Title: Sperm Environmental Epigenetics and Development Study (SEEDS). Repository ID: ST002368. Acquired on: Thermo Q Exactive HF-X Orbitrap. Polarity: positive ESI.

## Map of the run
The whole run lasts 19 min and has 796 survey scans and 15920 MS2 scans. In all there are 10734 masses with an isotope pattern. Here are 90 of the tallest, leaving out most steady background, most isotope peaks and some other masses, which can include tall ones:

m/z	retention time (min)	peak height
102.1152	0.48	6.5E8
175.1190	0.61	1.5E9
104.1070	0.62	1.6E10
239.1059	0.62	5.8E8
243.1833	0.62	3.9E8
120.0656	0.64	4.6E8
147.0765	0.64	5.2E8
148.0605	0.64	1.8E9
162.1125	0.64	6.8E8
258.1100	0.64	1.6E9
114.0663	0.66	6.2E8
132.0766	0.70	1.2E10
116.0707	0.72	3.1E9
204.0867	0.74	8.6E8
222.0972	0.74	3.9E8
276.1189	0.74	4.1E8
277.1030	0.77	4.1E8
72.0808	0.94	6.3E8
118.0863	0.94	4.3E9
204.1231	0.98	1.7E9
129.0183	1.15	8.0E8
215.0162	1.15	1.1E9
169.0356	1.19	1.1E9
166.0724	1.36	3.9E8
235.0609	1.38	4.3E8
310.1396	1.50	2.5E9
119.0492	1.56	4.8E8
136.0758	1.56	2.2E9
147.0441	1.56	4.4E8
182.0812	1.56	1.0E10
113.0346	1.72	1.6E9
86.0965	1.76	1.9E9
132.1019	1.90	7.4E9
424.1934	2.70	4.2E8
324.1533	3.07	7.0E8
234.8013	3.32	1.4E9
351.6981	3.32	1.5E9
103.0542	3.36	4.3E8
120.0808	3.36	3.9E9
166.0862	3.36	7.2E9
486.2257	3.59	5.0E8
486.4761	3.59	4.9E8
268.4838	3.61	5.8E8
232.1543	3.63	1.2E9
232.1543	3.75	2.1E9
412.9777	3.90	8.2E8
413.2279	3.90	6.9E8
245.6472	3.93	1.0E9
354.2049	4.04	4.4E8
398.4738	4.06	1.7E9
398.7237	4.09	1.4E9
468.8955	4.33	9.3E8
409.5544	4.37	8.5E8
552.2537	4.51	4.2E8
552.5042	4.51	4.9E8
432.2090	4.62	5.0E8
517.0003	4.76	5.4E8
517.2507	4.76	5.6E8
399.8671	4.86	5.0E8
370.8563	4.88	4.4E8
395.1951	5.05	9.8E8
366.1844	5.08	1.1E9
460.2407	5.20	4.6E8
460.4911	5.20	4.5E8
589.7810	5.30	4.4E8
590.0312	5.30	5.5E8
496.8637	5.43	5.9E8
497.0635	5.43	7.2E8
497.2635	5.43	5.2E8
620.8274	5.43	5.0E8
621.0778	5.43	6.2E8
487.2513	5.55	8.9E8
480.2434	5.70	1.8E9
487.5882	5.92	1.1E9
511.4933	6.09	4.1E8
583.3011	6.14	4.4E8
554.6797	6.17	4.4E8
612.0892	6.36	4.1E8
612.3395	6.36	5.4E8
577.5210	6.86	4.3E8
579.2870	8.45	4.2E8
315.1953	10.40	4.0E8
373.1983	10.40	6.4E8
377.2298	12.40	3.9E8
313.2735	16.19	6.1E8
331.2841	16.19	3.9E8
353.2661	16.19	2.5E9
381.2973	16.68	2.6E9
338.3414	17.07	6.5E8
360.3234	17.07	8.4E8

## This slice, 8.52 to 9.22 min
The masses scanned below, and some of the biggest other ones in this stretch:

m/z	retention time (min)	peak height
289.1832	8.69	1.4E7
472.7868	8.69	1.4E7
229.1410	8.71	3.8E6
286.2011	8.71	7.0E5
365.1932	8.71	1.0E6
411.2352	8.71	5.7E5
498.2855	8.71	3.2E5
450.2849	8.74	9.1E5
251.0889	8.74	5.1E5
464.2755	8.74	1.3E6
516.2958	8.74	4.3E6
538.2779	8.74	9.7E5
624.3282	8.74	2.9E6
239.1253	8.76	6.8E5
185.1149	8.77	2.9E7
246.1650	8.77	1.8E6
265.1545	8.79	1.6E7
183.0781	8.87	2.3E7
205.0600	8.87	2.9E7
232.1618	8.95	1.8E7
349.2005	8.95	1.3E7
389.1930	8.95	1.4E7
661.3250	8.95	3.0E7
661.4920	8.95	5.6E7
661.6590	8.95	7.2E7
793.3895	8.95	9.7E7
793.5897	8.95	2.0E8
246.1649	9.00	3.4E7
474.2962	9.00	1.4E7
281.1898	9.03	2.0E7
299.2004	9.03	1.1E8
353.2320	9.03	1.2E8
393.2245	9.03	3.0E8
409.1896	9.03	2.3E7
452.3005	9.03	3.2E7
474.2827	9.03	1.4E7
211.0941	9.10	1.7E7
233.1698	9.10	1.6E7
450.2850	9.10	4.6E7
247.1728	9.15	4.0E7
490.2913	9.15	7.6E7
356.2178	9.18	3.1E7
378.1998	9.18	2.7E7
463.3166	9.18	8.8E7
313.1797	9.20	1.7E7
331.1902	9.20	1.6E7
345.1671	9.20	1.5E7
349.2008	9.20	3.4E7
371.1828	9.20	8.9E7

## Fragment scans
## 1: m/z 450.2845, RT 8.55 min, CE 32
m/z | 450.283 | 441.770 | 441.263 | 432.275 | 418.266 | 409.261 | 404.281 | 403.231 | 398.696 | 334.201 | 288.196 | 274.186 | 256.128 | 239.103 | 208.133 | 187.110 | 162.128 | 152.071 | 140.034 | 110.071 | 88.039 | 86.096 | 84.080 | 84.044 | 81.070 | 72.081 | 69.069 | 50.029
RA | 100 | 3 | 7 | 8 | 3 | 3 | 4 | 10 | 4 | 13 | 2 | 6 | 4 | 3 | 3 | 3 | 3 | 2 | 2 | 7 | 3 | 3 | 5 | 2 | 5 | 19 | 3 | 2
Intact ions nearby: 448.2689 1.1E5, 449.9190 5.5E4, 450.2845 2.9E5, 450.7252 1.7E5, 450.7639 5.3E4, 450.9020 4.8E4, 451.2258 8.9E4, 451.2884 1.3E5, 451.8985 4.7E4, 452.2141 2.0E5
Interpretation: Ion formula probably C25H40NO6+. A better scan would help confirm this. The spectrum may be mixed.
Fragment ions: 69.069 C5H9+; 72.081 C4H10N+; 81.070 C6H9+; 84.044 C4H6NO+; 84.080 C5H10N+; 86.096 C5H12N+; 88.039 C3H6NO2+; 140.034 C6H6NO3+; 152.071 C8H10NO2+; 162.128 C11H16N+; 208.133 C12H18NO2+; 288.196 C18H26NO2+ (C7H14O4 lost); 334.201 C19H28NO4+ (C6H12O2 lost); 432.275 C25H38NO5+ (H2O lost); 450.283 precursor

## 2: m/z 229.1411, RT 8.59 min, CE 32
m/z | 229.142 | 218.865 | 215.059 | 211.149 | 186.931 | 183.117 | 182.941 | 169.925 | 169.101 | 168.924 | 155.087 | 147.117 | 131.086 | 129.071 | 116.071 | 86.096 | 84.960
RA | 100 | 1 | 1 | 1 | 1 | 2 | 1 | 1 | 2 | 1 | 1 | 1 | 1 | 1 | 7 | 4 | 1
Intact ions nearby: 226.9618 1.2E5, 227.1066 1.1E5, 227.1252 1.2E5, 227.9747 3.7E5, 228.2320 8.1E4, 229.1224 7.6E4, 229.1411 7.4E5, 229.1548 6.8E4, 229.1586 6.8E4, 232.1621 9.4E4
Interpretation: Likely inorganic or metal-containing ion. A better scan would help confirm this.

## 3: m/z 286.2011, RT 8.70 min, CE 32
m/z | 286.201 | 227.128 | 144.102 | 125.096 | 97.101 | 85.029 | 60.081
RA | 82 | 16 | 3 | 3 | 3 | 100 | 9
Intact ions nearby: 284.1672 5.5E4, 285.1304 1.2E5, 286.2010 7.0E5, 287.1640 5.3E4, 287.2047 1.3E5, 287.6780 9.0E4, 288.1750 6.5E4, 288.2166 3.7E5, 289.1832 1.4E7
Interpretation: The ion is C15H28NO4+. Class: Fatty Acyls.
Fragment ions: 60.081 C3H10N+; 85.029 C4H5O2+; 227.128 C12H19O4+ (C3H9N lost); 286.201 precursor

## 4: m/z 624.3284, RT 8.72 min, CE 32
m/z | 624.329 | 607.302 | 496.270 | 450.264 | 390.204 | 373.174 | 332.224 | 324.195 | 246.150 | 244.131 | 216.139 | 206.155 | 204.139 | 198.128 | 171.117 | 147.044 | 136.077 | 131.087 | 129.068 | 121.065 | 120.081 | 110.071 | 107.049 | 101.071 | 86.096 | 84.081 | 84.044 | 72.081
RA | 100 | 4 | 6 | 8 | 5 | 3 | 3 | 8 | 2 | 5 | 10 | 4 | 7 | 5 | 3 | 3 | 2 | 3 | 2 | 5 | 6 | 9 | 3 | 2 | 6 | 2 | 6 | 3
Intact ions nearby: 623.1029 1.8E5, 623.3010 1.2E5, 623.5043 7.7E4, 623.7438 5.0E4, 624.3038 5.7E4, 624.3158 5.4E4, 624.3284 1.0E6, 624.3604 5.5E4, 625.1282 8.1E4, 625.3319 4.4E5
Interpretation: Losses from the precursor: NH3 to 607.302. Formula candidates: C34H46N3O8+ 0.67. Assuming C34H46N3O8+: assigned ions: 607.302 C34H43N2O8+, 496.270 C29H38NO6+, 450.264 C28H36NO4+, 390.204 C20H28N3O5+, 324.195 C21H26NO2+, 246.150 C15H20NO2+, 216.139 C14H18NO+, 206.155 C13H20NO+, 204.139 C13H18NO+, 198.128 C14H16N+, 171.117 C13H15+, 147.044 C9H7O2+, 136.077 C8H10NO+, 121.065 C8H9O+, 120.081 C8H10N+, 110.071 C5H8N3+, 107.049 C7H7O+, 101.071 C4H9N2O+, 86.096 C5H12N+, 84.081 C5H10N+, 84.044 C4H6NO+, 72.081 C4H10N+. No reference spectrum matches.

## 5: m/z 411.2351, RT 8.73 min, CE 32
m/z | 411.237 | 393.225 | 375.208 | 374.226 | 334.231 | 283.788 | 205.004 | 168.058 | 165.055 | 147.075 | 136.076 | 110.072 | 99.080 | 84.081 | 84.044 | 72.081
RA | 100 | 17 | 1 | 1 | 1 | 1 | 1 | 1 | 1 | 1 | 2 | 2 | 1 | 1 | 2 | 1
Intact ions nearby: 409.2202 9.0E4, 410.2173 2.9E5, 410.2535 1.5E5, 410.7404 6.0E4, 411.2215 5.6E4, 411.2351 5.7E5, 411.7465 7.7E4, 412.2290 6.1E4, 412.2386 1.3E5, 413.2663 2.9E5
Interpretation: Ion formula probably C20H36NaO7+. A better scan would help confirm this.
Fragment ions: 99.080 C6H11O+; 393.225 C20H34NaO6+ (H2O lost); 411.237 precursor

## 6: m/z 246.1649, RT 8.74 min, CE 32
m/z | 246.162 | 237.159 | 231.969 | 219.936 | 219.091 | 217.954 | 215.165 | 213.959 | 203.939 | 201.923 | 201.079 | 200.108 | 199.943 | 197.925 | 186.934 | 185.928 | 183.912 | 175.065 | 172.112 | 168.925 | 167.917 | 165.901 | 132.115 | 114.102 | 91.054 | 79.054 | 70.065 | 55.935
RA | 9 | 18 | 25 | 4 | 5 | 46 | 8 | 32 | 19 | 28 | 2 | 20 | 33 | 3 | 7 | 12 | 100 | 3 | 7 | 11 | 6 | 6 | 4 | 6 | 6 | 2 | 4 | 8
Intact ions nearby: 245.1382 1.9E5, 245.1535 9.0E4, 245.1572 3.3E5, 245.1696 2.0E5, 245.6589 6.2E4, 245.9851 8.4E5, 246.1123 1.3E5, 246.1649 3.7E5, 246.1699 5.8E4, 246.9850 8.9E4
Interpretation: Small ions: 114.102 C5H12N3+. Formula: undetermined. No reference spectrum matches. The spectrum may be mixed.

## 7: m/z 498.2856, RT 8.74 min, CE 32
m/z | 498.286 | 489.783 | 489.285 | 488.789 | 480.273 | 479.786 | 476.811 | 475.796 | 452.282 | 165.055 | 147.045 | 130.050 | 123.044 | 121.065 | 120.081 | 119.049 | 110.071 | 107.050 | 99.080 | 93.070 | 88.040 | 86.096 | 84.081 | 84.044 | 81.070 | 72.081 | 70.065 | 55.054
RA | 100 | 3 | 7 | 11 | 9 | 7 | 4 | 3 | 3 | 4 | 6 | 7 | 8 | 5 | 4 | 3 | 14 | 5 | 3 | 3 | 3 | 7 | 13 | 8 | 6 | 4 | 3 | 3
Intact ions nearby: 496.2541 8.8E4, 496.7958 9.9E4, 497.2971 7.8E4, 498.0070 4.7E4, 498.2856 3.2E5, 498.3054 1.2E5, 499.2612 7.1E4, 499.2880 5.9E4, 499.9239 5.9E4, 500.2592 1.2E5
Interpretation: Ion formula probably C29H40NO6+. Another ion of the same compound would help confirm this.
Fragment ions: 55.054 C4H7+; 70.065 C4H8N+; 72.081 C4H10N+; 81.070 C6H9+; 84.044 C4H6NO+; 84.081 C5H10N+; 86.096 C5H12N+; 88.040 C3H6NO2+; 93.070 C7H9+; 99.080 C6H11O+; 107.050 C7H7O+; 119.049 C8H7O+; 120.081 C8H10N+; 121.065 C8H9O+; 123.044 C7H7O2+; 130.050 C5H8NO3+; 147.045 C9H7O2+; 165.055 C9H9O3+; 498.286 precursor

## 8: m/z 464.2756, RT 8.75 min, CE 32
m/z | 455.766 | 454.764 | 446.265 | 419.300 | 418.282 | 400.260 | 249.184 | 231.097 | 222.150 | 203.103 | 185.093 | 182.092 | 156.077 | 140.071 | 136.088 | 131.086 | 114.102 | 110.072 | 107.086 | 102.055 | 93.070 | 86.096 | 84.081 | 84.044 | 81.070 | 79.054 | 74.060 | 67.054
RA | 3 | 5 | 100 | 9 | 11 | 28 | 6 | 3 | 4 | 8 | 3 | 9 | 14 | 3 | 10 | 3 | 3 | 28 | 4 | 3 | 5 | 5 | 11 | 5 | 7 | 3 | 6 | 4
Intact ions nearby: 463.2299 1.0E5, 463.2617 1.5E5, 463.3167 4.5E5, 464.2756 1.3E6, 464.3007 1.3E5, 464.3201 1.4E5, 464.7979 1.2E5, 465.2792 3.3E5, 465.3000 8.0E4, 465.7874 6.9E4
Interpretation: The ion is C24H38N3O6+.
Fragment ions: 74.060 C3H8NO+; 81.070 C6H9+; 84.044 C4H6NO+; 84.081 C5H10N+; 86.096 C5H12N+; 93.070 C7H9+; 110.072 C5H8N3+; 136.088 C7H10N3+; 156.077 C6H10N3O2+; 182.092 C8H12N3O2+; 203.103 C8H15N2O4+; 222.150 C13H20NO2+; 249.184 C16H25O2+; 400.260 C23H34N3O3+ (CH2O2 + H2O lost); 446.265 C24H36N3O5+ (H2O lost)

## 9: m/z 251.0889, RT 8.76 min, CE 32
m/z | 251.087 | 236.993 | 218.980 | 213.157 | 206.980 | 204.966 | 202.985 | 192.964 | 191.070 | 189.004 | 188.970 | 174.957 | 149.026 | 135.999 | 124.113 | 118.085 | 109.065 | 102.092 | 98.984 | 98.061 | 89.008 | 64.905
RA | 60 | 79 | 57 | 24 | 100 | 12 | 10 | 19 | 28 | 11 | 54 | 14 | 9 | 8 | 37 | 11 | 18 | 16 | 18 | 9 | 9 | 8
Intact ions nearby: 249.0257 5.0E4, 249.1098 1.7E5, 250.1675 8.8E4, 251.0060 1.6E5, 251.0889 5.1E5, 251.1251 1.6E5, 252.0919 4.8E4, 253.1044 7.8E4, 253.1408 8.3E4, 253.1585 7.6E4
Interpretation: Small ions: 109.065 C7H9O+. Formula: undetermined. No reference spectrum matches.

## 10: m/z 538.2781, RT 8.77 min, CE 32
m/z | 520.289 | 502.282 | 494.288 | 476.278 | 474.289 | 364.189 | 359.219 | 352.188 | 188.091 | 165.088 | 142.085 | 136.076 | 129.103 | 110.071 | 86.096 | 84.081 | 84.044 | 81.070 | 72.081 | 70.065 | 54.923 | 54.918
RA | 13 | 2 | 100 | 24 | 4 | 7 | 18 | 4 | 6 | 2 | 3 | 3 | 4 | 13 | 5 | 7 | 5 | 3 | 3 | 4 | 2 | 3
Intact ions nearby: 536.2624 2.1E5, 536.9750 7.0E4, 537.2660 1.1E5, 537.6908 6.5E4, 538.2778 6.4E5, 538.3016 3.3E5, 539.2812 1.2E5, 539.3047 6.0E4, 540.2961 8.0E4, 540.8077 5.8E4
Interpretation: C29H41NNaO7+; most likely C29H41NO7 as [M+Na]+. No structure assigned. Another ion of the same compound would help confirm this.
Fragment ions: 70.065 C4H8N+; 84.044 C4H6NO+; 84.081 C5H10N+; 86.096 C5H12N+; 188.091 C8H14NO4+; 352.188 C20H27NNaO3+ (C9H14O4 lost); 359.219 C20H32NaO4+ (C9H9NO3 lost); 364.189 C21H27NNaO3+ (C8H14O4 lost); 476.278 C28H39NNaO4+ (CH2O3 lost); 494.288 C28H41NNaO5+ (CO2 lost)

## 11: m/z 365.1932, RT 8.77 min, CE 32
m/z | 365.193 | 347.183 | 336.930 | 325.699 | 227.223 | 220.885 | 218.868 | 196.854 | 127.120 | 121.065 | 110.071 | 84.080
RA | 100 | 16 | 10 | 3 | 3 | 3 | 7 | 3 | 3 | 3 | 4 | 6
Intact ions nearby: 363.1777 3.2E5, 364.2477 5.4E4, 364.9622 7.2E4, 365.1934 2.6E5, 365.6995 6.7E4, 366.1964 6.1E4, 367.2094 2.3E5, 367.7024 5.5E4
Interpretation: Losses from the precursor: H2O to 347.183. Small ions: 121.065 C8H9O+, 110.071 C5H8N3+, 84.080 C5H10N+. Often a marker: 110.071 (histidine immonium), 84.080 (lysine or pipecolate immonium); isomers are possible. Formula: undetermined. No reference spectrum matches.

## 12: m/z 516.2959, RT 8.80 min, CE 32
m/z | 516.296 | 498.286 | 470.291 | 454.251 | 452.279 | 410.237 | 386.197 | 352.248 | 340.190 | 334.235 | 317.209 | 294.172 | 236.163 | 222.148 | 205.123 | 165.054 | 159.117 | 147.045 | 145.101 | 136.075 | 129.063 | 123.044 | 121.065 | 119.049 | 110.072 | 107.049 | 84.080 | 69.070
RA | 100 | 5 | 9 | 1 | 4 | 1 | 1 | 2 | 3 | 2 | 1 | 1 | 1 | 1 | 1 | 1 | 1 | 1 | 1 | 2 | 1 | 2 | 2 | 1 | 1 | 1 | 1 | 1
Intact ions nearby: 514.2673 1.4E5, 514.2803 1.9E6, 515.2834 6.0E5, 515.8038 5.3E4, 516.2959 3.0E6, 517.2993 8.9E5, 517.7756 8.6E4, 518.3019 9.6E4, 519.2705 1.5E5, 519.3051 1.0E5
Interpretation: Elutes with scan 10, and together they fit one molecule, C29H41NO7, as [M+Na]+ there and [M+H]+ here. That would make the ion C29H42NO7+.
Fragment ions: 69.070 C5H9+; 84.080 C5H10N+; 107.049 C7H7O+; 119.049 C8H7O+; 121.065 C8H9O+; 123.044 C7H7O2+; 136.075 C8H10NO+; 145.101 C11H13+; 147.045 C9H7O2+; 159.117 C12H15+; 165.054 C9H9O3+; 205.123 C13H17O2+; 340.190 C18H28O6+•; 352.248 C20H34NO4+ (C9H8O3 lost); 386.197 C22H28NO5+ (C7H14O2 lost); 452.279 C28H38NO4+ (CH2O2 + H2O lost); 470.291 C28H40NO5+ (CH2O2 lost); 498.286 C29H40NO6+ (H2O lost); 516.296 precursor

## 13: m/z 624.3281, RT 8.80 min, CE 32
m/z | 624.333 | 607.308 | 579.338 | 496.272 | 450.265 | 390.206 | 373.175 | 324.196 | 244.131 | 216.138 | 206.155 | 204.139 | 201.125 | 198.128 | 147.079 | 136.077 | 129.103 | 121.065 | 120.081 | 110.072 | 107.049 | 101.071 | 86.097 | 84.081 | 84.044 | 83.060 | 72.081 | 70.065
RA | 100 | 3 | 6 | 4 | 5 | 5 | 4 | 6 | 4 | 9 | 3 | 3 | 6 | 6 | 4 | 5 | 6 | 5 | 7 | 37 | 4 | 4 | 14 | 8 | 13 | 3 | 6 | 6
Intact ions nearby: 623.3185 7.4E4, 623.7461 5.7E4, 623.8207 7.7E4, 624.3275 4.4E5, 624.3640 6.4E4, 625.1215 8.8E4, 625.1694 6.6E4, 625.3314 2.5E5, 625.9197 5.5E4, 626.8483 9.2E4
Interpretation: Small ions: 129.103 C6H13N2O+, 121.065 C8H9O+, 120.081 C8H10N+, 110.072 C5H8N3+, 107.049 C7H7O+, 101.071 C4H9N2O+, 86.097 C5H12N+, 84.081 C5H10N+, 84.044 C4H6NO+, 83.060 C4H7N2+, 72.081 C4H10N+, 70.065 C4H8N+. Often a marker: 120.081 (phenylalanine immonium), 110.072 (histidine immonium), 86.097 (leucine or isoleucine immonium); isomers are possible. Formula: undetermined. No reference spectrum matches.

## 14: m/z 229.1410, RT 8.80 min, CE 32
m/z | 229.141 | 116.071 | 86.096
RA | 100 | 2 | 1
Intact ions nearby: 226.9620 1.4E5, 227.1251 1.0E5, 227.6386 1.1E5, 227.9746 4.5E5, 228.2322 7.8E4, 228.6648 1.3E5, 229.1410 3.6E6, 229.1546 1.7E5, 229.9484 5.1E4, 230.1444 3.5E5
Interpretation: Likely inorganic or metal-containing ion. A better scan would help confirm this.

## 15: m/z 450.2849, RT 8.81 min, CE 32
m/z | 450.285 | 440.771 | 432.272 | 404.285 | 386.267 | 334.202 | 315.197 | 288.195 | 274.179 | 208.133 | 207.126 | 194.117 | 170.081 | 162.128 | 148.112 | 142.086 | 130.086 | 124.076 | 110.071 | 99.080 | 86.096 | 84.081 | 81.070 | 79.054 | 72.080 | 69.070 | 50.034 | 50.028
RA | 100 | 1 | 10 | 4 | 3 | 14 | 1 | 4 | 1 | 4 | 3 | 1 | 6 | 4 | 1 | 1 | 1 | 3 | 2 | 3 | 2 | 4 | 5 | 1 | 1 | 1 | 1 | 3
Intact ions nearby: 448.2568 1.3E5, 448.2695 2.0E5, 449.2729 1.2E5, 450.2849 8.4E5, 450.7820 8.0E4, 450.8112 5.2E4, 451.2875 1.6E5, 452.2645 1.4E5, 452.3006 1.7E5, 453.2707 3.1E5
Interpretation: Ion formula probably C25H40NO6+.
Fragment ions: 69.070 C5H9+; 72.080 C4H10N+; 79.054 C6H7+; 81.070 C6H9+; 84.081 C5H10N+; 86.096 C5H12N+; 99.080 C6H11O+; 124.076 C7H10NO+; 130.086 C6H12NO2+; 142.086 C7H12NO2+; 148.112 C10H14N+; 162.128 C11H16N+; 170.081 C8H12NO3+; 194.117 C11H16NO2+; 207.126 C12H17NO2+•; 208.133 C12H18NO2+; 288.195 C18H26NO2+ (C7H14O4 lost); 334.202 C19H28NO4+ (C6H12O2 lost); 450.285 precursor

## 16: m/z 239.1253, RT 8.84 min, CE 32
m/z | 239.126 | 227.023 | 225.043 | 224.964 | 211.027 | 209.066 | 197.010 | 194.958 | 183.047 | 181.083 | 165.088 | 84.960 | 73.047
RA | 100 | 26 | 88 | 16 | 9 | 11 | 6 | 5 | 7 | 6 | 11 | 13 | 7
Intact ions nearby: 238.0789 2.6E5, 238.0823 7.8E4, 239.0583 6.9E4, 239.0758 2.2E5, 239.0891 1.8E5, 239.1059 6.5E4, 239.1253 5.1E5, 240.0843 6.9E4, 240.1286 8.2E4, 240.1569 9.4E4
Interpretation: Likely siloxane background ion. The spectrum may be mixed.

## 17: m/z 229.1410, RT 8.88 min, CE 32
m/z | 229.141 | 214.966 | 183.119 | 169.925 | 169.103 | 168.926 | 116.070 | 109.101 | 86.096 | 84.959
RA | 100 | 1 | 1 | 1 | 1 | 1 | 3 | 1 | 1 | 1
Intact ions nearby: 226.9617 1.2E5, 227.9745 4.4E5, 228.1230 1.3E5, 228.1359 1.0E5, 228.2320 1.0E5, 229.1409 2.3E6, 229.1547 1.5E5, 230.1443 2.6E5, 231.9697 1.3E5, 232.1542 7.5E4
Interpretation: Likely inorganic or metal-containing ion. A better scan would help confirm this.

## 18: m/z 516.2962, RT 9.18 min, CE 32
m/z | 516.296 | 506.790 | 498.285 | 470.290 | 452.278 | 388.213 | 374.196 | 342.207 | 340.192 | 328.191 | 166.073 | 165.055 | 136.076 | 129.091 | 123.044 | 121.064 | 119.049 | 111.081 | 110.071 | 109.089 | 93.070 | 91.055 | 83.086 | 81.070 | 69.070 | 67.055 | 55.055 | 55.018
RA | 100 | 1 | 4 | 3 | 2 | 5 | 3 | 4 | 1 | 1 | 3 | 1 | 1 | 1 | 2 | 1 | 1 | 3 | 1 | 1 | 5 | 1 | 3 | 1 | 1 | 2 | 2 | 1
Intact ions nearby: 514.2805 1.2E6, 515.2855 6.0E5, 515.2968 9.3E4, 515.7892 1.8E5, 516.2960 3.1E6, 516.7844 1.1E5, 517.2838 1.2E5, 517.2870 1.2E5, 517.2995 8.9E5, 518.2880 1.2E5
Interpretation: This mass peaks at the same time as that of scan 10, and together they fit one molecule, C29H41NO7, as [M+Na]+ there and [M+H]+ here. So this ion is probably C29H42NO7+.
Fragment ions: 55.018 C3H3O+; 55.055 C4H7+; 67.055 C5H7+; 69.070 C5H9+; 81.070 C6H9+; 83.086 C6H11+; 91.055 C7H7+; 93.070 C7H9+; 111.081 C7H11O+; 119.049 C8H7O+; 121.064 C8H9O+; 123.044 C7H7O2+; 129.091 C7H13O2+; 136.076 C8H10NO+; 165.055 C9H9O3+; 328.191 C20H26NO3+ (C9H16O4 lost); 340.192 C21H26NO3+ (C8H16O4 lost); 342.207 C21H28NO3+ (C8H14O4 lost); 374.196 C21H28NO5+ (C8H14O2 lost); 388.213 C22H30NO5+ (C7H12O2 lost); 452.278 C25H40O7+•; 470.290 C28H40NO5+ (CH2O2 lost); 498.285 C29H40NO6+ (H2O lost); 516.296 precursor

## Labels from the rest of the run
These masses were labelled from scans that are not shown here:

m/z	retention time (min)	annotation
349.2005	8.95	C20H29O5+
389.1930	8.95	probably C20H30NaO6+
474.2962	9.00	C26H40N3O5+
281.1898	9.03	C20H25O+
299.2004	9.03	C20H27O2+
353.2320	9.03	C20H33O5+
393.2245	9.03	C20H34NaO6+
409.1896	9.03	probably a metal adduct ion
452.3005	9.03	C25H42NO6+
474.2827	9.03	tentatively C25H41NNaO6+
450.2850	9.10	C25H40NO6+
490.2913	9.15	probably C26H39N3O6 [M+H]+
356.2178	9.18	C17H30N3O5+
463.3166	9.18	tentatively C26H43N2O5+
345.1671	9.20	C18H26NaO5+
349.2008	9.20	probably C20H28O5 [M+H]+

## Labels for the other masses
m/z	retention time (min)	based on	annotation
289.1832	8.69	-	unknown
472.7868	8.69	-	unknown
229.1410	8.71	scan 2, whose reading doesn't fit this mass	unknown
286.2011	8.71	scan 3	C15H28NO4+
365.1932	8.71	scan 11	unknown
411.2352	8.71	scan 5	tentatively C20H36NaO7+
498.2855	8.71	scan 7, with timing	probably [M+H-H2O]+ of the molecule that gives 516.2958 (C29H41NO7)
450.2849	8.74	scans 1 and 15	tentatively C25H40NO6+ (the spectrum may be mixed)
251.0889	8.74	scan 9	unknown
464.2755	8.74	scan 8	C24H38N3O6+
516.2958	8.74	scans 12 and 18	probably C29H41NO7 [M+H]+
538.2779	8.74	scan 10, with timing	probably [M+Na]+ of the molecule that gives 516.2958 (C29H41NO7)
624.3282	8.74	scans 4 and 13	unknown
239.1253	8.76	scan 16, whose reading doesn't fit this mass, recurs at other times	unknown (perhaps background, or a peak's tail)
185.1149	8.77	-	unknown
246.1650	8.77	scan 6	unknown
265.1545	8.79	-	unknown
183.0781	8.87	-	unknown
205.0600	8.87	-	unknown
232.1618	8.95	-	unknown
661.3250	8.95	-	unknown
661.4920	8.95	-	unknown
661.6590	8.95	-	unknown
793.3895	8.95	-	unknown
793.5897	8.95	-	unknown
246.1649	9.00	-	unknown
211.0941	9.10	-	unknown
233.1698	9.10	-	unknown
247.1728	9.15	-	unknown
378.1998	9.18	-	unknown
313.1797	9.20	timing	probably [M+H-2H2O]+ of the molecule that gives 349.2008 (C20H28O5)
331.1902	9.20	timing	probably [M+H-H2O]+ of the molecule that gives 349.2008 (C20H28O5)
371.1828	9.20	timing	probably [M+Na]+ of the molecule that gives 349.2008 (C20H28O5)

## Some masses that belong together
- At 8.74 min, 3 masses probably come from one molecule, C29H41NO7: 516.2958 [M+H]+, 538.2779 [M+Na]+ and 498.2855 [M+H-H2O]+.
- At 9.20 min, 4 masses probably come from one molecule, C20H28O5: 349.2008 [M+H]+, 371.1828 [M+Na]+, 331.1902 [M+H-H2O]+ and 313.1797 [M+H-2H2O]+.